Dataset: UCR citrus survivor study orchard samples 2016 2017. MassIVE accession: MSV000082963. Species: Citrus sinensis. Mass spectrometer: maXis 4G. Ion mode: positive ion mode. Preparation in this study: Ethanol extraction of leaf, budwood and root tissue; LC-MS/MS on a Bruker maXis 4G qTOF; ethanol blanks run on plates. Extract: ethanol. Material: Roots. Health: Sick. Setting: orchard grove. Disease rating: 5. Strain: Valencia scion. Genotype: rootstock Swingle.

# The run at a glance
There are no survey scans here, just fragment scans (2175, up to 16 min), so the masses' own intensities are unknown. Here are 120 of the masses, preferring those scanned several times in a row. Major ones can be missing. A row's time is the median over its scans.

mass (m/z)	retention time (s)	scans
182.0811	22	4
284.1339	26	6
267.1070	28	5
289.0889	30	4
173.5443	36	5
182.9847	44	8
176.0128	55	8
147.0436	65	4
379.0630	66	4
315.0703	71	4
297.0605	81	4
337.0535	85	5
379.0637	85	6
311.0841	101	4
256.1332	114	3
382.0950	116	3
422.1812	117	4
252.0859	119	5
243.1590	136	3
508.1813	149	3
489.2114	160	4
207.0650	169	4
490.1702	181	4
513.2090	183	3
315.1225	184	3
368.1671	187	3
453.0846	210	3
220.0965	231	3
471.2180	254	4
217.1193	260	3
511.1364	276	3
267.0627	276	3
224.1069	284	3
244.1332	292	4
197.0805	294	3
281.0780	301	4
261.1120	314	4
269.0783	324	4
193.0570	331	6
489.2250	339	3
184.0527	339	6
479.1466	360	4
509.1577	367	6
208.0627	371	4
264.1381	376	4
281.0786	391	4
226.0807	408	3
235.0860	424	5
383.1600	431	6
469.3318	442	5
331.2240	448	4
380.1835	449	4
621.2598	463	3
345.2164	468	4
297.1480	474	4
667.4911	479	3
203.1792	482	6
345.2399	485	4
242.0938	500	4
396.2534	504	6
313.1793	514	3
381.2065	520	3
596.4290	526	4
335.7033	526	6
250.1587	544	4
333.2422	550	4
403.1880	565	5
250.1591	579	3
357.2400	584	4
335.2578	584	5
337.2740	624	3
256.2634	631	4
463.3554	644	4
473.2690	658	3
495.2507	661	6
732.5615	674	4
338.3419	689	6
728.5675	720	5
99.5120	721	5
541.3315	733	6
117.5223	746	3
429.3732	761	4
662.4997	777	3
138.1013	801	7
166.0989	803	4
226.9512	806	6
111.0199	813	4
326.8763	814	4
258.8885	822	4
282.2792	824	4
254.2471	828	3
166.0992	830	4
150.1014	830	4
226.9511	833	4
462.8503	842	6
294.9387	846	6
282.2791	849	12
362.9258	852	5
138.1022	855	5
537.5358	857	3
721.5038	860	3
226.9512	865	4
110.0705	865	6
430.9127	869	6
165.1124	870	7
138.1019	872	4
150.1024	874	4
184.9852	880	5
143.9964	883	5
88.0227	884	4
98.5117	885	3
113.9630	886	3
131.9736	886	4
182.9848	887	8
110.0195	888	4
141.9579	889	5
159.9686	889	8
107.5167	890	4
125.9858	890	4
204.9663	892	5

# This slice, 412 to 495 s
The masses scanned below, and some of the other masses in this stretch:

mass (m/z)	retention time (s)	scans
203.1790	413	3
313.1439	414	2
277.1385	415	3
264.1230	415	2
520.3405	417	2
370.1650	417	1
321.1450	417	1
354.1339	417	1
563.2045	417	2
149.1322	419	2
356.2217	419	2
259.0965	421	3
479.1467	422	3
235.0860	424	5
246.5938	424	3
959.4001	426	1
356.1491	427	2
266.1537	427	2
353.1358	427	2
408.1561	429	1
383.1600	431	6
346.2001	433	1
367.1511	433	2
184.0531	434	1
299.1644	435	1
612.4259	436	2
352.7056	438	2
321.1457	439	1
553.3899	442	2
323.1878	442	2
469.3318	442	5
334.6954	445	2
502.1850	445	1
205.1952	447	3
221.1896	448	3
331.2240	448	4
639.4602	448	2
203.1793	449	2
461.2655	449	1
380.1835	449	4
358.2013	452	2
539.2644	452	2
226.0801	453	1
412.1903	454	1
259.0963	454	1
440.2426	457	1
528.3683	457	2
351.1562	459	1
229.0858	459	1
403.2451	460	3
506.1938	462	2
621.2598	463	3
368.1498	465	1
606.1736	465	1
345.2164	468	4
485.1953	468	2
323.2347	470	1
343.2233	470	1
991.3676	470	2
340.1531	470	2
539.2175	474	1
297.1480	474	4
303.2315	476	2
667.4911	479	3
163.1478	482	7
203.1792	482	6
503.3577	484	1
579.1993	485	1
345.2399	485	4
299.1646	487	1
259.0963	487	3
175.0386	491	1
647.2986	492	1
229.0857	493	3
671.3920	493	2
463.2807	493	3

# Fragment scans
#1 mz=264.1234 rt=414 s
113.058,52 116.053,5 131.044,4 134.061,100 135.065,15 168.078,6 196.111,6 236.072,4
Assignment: C14H18NO4+; most likely C14H17NO4 as [M+H]+. No structure assigned. Estimated probability 0.75.
Peak assignments: 113.058 C6H9O2+ (C8H9NO2 lost); 134.061 C8H8NO+ (C6H10O3 lost)

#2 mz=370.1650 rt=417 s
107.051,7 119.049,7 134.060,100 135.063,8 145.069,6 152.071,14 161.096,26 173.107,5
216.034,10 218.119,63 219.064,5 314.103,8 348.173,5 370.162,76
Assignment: The ion is C21H24NO5+. Estimated probability 0.99.
Peak assignments: 119.049 C8H7O+; 134.060 C8H8NO+; 152.071 C8H10NO2+; 161.096 C11H13O+; 219.064 C12H11O4+ (C9H13NO lost); 314.103 C17H16NO5+ (C4H8 lost); 370.162 C21H24NO5+ (precursor)

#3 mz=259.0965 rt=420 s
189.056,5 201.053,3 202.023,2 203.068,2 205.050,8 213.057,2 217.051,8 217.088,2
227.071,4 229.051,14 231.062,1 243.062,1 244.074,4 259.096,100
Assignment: C15H15O4+; most likely C15H14O4 as [M+H]+. No structure assigned. Estimated probability 0.89. Class: Coumarins and derivatives.
Peak assignments: 201.053 C12H9O3+ (C3H6O lost); 203.068 C12H11O3+ (C3H4O lost); 205.050 C11H9O4+ (C4H6 lost); 227.071 C14H11O3+ (CH4O lost); 229.051 C13H9O4+ (C2H6 lost); 259.096 C15H15O4+ (precursor)
Chance of each structure for C15H14O4 [M+H]+: Xanthoxyletin, COc1c2c(cc3oc(=O)ccc13)OC(C)(C)C=C2 24%; 5-Methoxyseselin, COc1cc2c(c3oc(=O)ccc13)C=CC(C)(C)O2 7%; something else 69%

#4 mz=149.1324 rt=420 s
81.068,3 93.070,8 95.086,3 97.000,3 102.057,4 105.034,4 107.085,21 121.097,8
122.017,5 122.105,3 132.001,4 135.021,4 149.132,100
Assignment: The ion is C11H17+. This scan alone may not settle the call.

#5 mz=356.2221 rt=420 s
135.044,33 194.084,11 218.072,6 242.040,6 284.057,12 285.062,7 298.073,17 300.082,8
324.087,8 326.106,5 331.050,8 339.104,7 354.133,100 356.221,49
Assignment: Best ion formula, uncertain: C22H30NO3+. This scan alone may not settle the call. Much of the strong signal is not assigned to this ion.

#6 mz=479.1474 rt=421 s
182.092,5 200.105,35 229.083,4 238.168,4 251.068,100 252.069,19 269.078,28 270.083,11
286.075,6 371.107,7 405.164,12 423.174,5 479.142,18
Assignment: The ion is C28H24NaO6+. This scan alone may not settle the call. Estimated probability 0.97.
Peak assignments: 229.083 C12H14NaO3+; 269.078 C14H14NaO4+; 371.107 C27H15O2+; 479.142 C28H24NaO6+ (precursor)

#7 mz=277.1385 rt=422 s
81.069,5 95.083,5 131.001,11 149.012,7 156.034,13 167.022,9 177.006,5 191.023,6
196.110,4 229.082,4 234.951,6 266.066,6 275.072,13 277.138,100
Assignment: No confident formula. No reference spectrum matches.

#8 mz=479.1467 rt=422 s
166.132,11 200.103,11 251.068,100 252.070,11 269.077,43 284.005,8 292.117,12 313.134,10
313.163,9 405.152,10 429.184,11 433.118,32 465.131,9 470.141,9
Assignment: The ion is C28H24NaO6+. This scan alone may not settle the call. Estimated probability 0.97.
Peak assignments: 269.077 C14H14NaO4+; 465.131 C27H22NaO6+ (CH2 lost)

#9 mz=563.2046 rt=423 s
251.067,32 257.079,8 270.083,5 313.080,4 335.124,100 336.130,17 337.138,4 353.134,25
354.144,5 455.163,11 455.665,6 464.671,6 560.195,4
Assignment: C33H32NaO7+; most likely C33H32O7 as [M+Na]+. No structure assigned. Estimated probability 0.81.
Peak assignments: 251.067 C14H12NaO3+; 313.080 C19H14NaO3+; 337.138 C19H22NaO4+; 353.134 C19H22NaO5+

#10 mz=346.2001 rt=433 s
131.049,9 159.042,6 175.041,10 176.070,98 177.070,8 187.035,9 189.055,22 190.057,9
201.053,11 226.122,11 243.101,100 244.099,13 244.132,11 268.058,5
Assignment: The ion is C20H28NO4+. Estimated probability 1.00.
Peak assignments: 131.049 C9H7O+; 176.070 C10H10NO2+ (C10H18O2 lost); 177.070 C14H9+; 189.055 C11H9O3+ (C9H19NO lost); 201.053 C12H9O3+ (C8H19NO lost); 226.122 C15H16NO+ (C5H12O3 lost); 243.101 C15H15O3+ (C5H13NO lost); 244.132 C15H18NO2+ (C5H10O2 lost)

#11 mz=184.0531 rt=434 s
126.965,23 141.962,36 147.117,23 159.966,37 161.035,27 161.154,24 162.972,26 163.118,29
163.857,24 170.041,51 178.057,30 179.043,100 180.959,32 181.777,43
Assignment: No confident formula. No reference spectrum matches.

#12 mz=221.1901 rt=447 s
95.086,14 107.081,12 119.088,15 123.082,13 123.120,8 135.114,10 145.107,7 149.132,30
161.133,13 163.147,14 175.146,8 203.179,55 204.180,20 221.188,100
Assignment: The ion is C15H25O+. Estimated probability 1.00. Class: Prenol lipids.
Peak assignments: 95.086 C7H11+ (C8H14O lost); 149.132 C11H17+ (C4H8O lost); 161.133 C12H17+ (C3H8O lost); 163.147 C12H19+ (C3H6O lost); 203.179 C15H23+ (H2O lost); 221.188 C15H25O+ (precursor)

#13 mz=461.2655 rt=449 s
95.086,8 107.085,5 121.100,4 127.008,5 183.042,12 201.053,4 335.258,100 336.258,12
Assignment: C23H42O7P+; most likely C23H41O7P as [M+H]+. No structure assigned. Estimated probability 0.95.
Peak assignments: 95.086 C7H11+; 107.085 C8H11+; 121.100 C9H13+; 335.258 C21H35O3+ (C2H7O4P lost)
Chance of each structure for C23H41O7P [M+H]+: CCC=CCC=CCC=CCCCCCCCC(=O)OCC(O)COP(=O)(O)OCC 44%; CCC=CCC=CCC=CCCCCCCCC(=O)OC(CO)COP(=O)(O)OCC (in silico) 4%; something else 52%

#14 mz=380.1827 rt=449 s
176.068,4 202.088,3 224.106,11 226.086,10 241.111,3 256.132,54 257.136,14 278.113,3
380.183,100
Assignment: C21H27NNaO4+; most likely C21H27NO4 as [M+Na]+. No structure assigned. Estimated probability 0.92.
Peak assignments: 176.068 C8H11NNaO2+; 202.088 C12H12NO2+ (C9H15NaO2 lost); 224.106 C15H14NO+ (C6H13NaO3 lost); 226.086 C14H12NO2+ (C7H15NaO2 lost); 278.113 C16H17NNaO2+ (C5H10O2 lost); 380.183 C21H27NNaO4+ (precursor)

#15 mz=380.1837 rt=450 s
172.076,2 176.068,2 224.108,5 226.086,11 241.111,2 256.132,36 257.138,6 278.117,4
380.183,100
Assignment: C21H27NNaO4+; most likely C21H27NO4 as [M+Na]+. No structure assigned. Estimated probability 0.94.
Peak assignments: 172.076 C11H10NO+; 176.068 C8H11NNaO2+; 224.108 C15H14NO+ (C6H13NaO3 lost); 226.086 C14H12NO2+ (C7H15NaO2 lost); 380.183 C21H27NNaO4+ (precursor)

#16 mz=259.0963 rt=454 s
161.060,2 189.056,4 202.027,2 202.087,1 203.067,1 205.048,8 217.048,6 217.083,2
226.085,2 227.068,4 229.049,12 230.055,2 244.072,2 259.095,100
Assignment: The ion is C15H15O4+. Estimated probability 1.00.
Peak assignments: 161.060 C10H9O2+ (C5H6O2 lost); 205.048 C11H9O4+ (C4H6 lost); 217.048 C12H9O4+ (C3H6 lost); 227.068 C14H11O3+ (CH4O lost); 229.049 C13H9O4+ (C2H6 lost); 259.095 C15H15O4+ (precursor)

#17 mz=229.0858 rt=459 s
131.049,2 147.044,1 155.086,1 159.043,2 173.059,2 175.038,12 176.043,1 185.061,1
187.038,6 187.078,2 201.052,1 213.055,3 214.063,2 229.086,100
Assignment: The ion is C14H13O3+. Possibly formed in the source. Estimated probability 1.00.
Peak assignments: 131.049 C9H7O+ (C5H6O2 lost); 147.044 C9H7O2+ (C5H6O lost); 155.086 C12H11+ (C2H2O3 lost); 159.043 C10H7O2+ (C4H6O lost); 173.059 C11H9O2+ (C3H4O lost); 175.038 C10H7O3+ (C4H6 lost); 187.038 C11H7O3+ (C3H6 lost); 213.055 C13H9O3+ (CH4 lost); 229.086 C14H13O3+ (precursor)

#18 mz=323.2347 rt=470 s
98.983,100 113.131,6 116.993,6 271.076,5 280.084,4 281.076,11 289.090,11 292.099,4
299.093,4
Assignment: C16H36O4P+; most likely C16H35O4P as [M+H]+. No structure assigned. Estimated probability 0.96.
Peak assignments: 98.983 H4O4P+; 113.131 C8H17+
Chance of each structure for C16H35O4P [M+H]+: Bis(2-ethylhexyl) phosphate, CCCCC(CC)COP(=O)(O)OCC(CC)CCCC 32%; something else 68%

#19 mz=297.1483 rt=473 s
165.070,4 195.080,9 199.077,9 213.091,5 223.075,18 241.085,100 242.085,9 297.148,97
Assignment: The ion is C19H21O3+. Estimated probability 1.00.
Peak assignments: 165.070 C13H9+ (C6H12O3 lost); 195.080 C14H11O+ (C5H10O2 lost); 199.077 C13H11O2+ (C6H10O lost); 213.091 C14H13O2+ (C5H8O lost); 223.075 C15H11O2+ (C4H10O lost); 241.085 C15H13O3+ (C4H8 lost); 297.148 C19H21O3+ (precursor)

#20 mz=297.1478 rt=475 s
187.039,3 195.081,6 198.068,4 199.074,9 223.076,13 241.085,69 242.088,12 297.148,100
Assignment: The ion is C19H21O3+. Estimated probability 1.00.
Peak assignments: 187.039 C11H7O3+ (C8H14 lost); 195.081 C14H11O+ (C5H10O2 lost); 199.074 C13H11O2+ (C6H10O lost); 223.076 C15H11O2+ (C4H10O lost); 241.085 C15H13O3+ (C4H8 lost); 297.148 C19H21O3+ (precursor)

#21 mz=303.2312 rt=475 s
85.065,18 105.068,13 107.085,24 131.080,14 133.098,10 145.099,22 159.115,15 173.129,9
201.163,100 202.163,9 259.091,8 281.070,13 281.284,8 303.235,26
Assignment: The ion is C20H31O2+. Estimated probability 0.96.
Peak assignments: 85.065 C5H9O+; 107.085 C8H11+ (C12H20O2 lost); 159.115 C12H15+ (C8H16O2 lost); 201.163 C15H21+ (C5H10O2 lost)

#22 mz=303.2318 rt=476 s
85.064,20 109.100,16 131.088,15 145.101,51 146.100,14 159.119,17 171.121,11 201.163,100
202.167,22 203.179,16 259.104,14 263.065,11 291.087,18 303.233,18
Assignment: The ion is C20H31O2+. Estimated probability 0.96.
Peak assignments: 85.064 C5H9O+; 109.100 C8H13+ (C12H18O2 lost); 145.101 C11H13+ (C9H18O2 lost); 201.163 C15H21+ (C5H10O2 lost); 203.179 C15H23+ (C5H8O2 lost); 303.233 C20H31O2+ (precursor)

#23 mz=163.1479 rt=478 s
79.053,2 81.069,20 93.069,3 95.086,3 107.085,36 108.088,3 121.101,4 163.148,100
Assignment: The ion is C12H19+. Estimated probability 1.00.
Peak assignments: 79.053 C6H7+ (C6H12 lost); 81.069 C6H9+ (C6H10 lost); 93.069 C7H9+ (C5H10 lost); 95.086 C7H11+ (C5H8 lost); 107.085 C8H11+ (C4H8 lost); 121.101 C9H13+ (C3H6 lost); 163.148 C12H19+ (precursor)

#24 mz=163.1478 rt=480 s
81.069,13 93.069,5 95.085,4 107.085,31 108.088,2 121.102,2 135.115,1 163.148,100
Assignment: The ion is C12H19+. Estimated probability 1.00.
Peak assignments: 81.069 C6H9+ (C6H10 lost); 93.069 C7H9+ (C5H10 lost); 95.085 C7H11+ (C5H8 lost); 107.085 C8H11+ (C4H8 lost); 121.102 C9H13+ (C3H6 lost); 163.148 C12H19+ (precursor)

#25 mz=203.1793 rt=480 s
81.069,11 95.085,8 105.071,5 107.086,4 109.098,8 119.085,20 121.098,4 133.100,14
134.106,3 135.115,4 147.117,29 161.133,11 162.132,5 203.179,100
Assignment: The ion is C15H23+. Estimated probability 1.00.
Peak assignments: 81.069 C6H9+ (C9H14 lost); 95.085 C7H11+ (C8H12 lost); 107.086 C8H11+ (C7H12 lost); 119.085 C9H11+ (C6H12 lost); 133.100 C10H13+ (C5H10 lost); 147.117 C11H15+ (C4H8 lost); 161.133 C12H17+ (C3H6 lost); 203.179 C15H23+ (precursor)

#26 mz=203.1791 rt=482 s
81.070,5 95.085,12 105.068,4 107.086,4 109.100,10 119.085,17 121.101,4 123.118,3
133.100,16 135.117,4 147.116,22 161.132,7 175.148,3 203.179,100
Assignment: The ion is C15H23+. Estimated probability 1.00.
Peak assignments: 81.070 C6H9+ (C9H14 lost); 95.085 C7H11+ (C8H12 lost); 105.068 C8H9+ (C7H14 lost); 107.086 C8H11+ (C7H12 lost); 109.100 C8H13+ (C7H10 lost); 119.085 C9H11+ (C6H12 lost); 121.101 C9H13+ (C6H10 lost); 123.118 C9H15+ (C6H8 lost); 133.100 C10H13+ (C5H10 lost); 135.117 C10H15+ (C5H8 lost); 147.116 C11H15+ (C4H8 lost); 161.132 C12H17+ (C3H6 lost); 175.148 C13H19+ (C2H4 lost); 203.179 C15H23+ (precursor)

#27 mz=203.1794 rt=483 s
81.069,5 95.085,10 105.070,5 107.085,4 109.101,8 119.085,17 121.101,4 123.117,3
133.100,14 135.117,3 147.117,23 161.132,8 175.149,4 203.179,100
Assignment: The ion is C15H23+. Estimated probability 1.00.
Peak assignments: 81.069 C6H9+ (C9H14 lost); 95.085 C7H11+ (C8H12 lost); 105.070 C8H9+ (C7H14 lost); 107.085 C8H11+ (C7H12 lost); 109.101 C8H13+ (C7H10 lost); 119.085 C9H11+ (C6H12 lost); 121.101 C9H13+ (C6H10 lost); 123.117 C9H15+ (C6H8 lost); 133.100 C10H13+ (C5H10 lost); 135.117 C10H15+ (C5H8 lost); 147.117 C11H15+ (C4H8 lost); 161.132 C12H17+ (C3H6 lost); 175.149 C13H19+ (C2H4 lost); 203.179 C15H23+ (precursor)

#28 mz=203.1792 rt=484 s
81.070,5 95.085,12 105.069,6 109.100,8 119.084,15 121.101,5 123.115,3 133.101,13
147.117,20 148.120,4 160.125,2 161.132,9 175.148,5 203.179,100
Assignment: The ion is C15H23+. Estimated probability 1.00.
Peak assignments: 81.070 C6H9+ (C9H14 lost); 95.085 C7H11+ (C8H12 lost); 105.069 C8H9+ (C7H14 lost); 109.100 C8H13+ (C7H10 lost); 119.084 C9H11+ (C6H12 lost); 121.101 C9H13+ (C6H10 lost); 133.101 C10H13+ (C5H10 lost); 147.117 C11H15+ (C4H8 lost); 161.132 C12H17+ (C3H6 lost); 175.148 C13H19+ (C2H4 lost); 203.179 C15H23+ (precursor)

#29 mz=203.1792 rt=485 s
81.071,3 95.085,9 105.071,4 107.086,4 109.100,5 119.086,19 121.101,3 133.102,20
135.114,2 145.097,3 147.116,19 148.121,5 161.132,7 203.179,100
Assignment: The ion is C15H23+. Estimated probability 1.00.
Peak assignments: 81.071 C6H9+ (C9H14 lost); 95.085 C7H11+ (C8H12 lost); 107.086 C8H11+ (C7H12 lost); 109.100 C8H13+ (C7H10 lost); 119.086 C9H11+ (C6H12 lost); 121.101 C9H13+ (C6H10 lost); 133.102 C10H13+ (C5H10 lost); 147.116 C11H15+ (C4H8 lost); 161.132 C12H17+ (C3H6 lost); 203.179 C15H23+ (precursor)

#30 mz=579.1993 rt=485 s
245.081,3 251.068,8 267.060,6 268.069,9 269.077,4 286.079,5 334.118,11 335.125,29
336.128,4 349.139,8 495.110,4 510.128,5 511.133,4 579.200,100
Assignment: C33H32NaO8+; most likely C33H32O8 as [M+Na]+. No structure assigned. Estimated probability 0.94.
Peak assignments: 245.081 C14H13O4+; 267.060 C14H12NaO4+; 269.077 C14H14NaO4+; 349.139 C20H22NaO4+; 511.133 C28H24NaO8+ (C5H8 lost); 579.200 C33H32NaO8+ (precursor)
Chance of each structure for C33H32O8 [M+Na]+: C=CC(C)(C)c1c2c(c(OC3c4c(ccc5ccc(=O)oc45)OC(C)(C)C3O)c3ccc(=O)oc13)C=CC(C)(C)O2 9%; C=CC(C)(C)c1c2c(cc3ccc(=O)oc13)C(OC1c3c(ccc4ccc(=O)oc34)OC(C)(C)C1O)=CC(C)(C)O2 3%; something else 88%

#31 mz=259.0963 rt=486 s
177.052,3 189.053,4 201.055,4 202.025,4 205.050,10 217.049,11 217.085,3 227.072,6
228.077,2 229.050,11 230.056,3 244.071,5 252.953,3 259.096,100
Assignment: The ion is C15H15O4+. Estimated probability 1.00.
Peak assignments: 189.053 C11H9O3+ (C4H6O lost); 201.055 C12H9O3+ (C3H6O lost); 205.050 C11H9O4+ (C4H6 lost); 217.049 C12H9O4+ (C3H6 lost); 217.085 C13H13O3+ (C2H2O lost); 227.072 C14H11O3+ (CH4O lost); 229.050 C13H9O4+ (C2H6 lost); 259.096 C15H15O4+ (precursor)

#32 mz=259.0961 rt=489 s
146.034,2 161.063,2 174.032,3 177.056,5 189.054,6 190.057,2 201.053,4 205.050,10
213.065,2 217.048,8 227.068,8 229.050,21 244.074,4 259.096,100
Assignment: C15H15O4+; most likely C15H14O4 as [M+H]+. No structure assigned. Estimated probability 0.88.
Peak assignments: 177.056 C10H9O3+ (C5H6O lost); 189.054 C11H9O3+ (C4H6O lost); 201.053 C12H9O3+ (C3H6O lost); 205.050 C11H9O4+ (C4H6 lost); 217.048 C12H9O4+ (C3H6 lost); 227.068 C14H11O3+ (CH4O lost); 229.050 C13H9O4+ (C2H6 lost); 259.096 C15H15O4+ (precursor)
Chance of each structure for C15H14O4 [M+H]+: 5-Methoxyseselin, COc1cc2c(c3oc(=O)ccc13)C=CC(C)(C)O2 24%; Xanthoxyletin, COc1c2c(cc3oc(=O)ccc13)OC(C)(C)C=C2 6%; something else 70%

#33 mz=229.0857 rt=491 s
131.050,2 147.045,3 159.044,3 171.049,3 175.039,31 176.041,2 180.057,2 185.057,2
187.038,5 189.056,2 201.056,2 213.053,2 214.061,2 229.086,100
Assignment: C14H13O3+; most likely C14H12O3 as [M+H]+. No structure assigned. Estimated probability 0.95.
Peak assignments: 147.045 C9H7O2+ (C5H6O lost); 159.044 C10H7O2+ (C4H6O lost); 175.039 C10H7O3+ (C4H6 lost); 187.038 C11H7O3+ (C3H6 lost); 189.056 C11H9O3+ (C3H4 lost); 201.056 C12H9O3+ (C2H4 lost); 213.053 C13H9O3+ (CH4 lost); 229.086 C14H13O3+ (precursor)
Chance of each structure for C14H12O3 [M+H]+: Seselin, CC1(C)C=Cc2c(ccc3ccc(=O)oc23)O1 19%; Xanthyletin, CC1(C)C=Cc2cc3ccc(=O)oc3cc2O1 11%; something else 70%

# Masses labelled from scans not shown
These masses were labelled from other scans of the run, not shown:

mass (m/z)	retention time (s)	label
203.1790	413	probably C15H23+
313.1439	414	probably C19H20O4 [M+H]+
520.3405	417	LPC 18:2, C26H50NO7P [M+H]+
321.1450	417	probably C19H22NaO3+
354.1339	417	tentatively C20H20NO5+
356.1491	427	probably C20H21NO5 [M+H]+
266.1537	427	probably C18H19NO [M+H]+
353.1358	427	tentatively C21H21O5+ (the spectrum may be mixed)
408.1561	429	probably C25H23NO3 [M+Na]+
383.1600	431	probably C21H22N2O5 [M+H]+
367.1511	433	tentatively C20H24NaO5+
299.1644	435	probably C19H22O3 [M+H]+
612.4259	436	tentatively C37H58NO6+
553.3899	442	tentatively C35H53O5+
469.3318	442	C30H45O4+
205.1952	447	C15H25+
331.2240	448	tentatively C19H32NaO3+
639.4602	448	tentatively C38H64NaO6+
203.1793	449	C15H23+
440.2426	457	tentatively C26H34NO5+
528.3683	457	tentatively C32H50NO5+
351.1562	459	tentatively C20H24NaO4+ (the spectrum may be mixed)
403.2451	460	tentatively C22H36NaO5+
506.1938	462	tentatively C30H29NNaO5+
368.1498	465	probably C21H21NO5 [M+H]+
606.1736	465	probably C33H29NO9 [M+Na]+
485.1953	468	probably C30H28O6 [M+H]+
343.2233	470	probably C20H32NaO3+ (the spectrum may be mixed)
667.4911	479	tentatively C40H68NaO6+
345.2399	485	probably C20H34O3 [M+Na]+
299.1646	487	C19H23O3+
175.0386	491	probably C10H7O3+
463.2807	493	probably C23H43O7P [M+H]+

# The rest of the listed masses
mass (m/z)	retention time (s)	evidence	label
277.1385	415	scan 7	unknown
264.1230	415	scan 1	probably C14H17NO4 [M+H]+
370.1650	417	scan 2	C21H24NO5+
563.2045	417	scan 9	probably C33H32O7 [M+Na]+
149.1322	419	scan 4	probably C11H17+
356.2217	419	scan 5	tentatively C22H30NO3+ (the spectrum may be mixed)
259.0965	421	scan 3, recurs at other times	probably C15H14O4 [M+H]+ (perhaps background, or a peak's tail)
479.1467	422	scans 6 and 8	probably C28H24NaO6+
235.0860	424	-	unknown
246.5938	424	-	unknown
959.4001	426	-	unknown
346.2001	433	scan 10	C20H28NO4+
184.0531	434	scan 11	unknown
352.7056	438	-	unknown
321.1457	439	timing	probably [M+Na]+ of the molecule that gives 299.1644 (C19H22O3)
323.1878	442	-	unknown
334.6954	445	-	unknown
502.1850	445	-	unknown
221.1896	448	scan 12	C15H25O+
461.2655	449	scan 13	probably C23H41O7P [M+H]+
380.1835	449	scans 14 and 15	probably C21H27NO4 [M+Na]+
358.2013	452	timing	probably [M+H]+ of the molecule that gives 380.1835 (C21H27NO4)
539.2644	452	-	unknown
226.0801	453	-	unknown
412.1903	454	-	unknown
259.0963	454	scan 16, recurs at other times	C15H15O4+ (perhaps background, or a peak's tail)
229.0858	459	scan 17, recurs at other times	C14H13O3+ (perhaps background, or a peak's tail)
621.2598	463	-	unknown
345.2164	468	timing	probably [M+Na]+ of the molecule that gives 323.2347 (C16H35O4P)
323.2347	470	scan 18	probably C16H35O4P [M+H]+
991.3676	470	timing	probably [2M+Na]+ of the molecule that gives 485.1953 (C30H28O6)
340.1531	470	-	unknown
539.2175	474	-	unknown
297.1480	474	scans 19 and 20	C19H21O3+
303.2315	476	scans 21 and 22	C20H31O2+
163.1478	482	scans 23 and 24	C12H19+
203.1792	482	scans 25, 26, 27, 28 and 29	C15H23+
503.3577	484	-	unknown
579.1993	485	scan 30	probably C33H32O8 [M+Na]+
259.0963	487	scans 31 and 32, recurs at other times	probably C15H14O4 [M+H]+ (perhaps background, or a peak's tail)
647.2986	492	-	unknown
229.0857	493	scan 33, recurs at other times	probably C14H12O3 [M+H]+ (perhaps background, or a peak's tail)
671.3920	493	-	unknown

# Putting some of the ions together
- At 435 s, 2 masses probably come from one molecule, C19H22O3: 299.1644 [M+H]+ and 321.1457 [M+Na]+.
- At 449 s, 2 masses probably come from one molecule, C21H27NO4: 380.1835 [M+Na]+ and 358.2013 [M+H]+.
- At 468 s, 2 masses probably come from one molecule, C30H28O6: 485.1953 [M+H]+ and 991.3676 [2M+Na]+.
- At 470 s, 2 masses probably come from one molecule, C16H35O4P: 323.2347 [M+H]+ and 345.2164 [M+Na]+.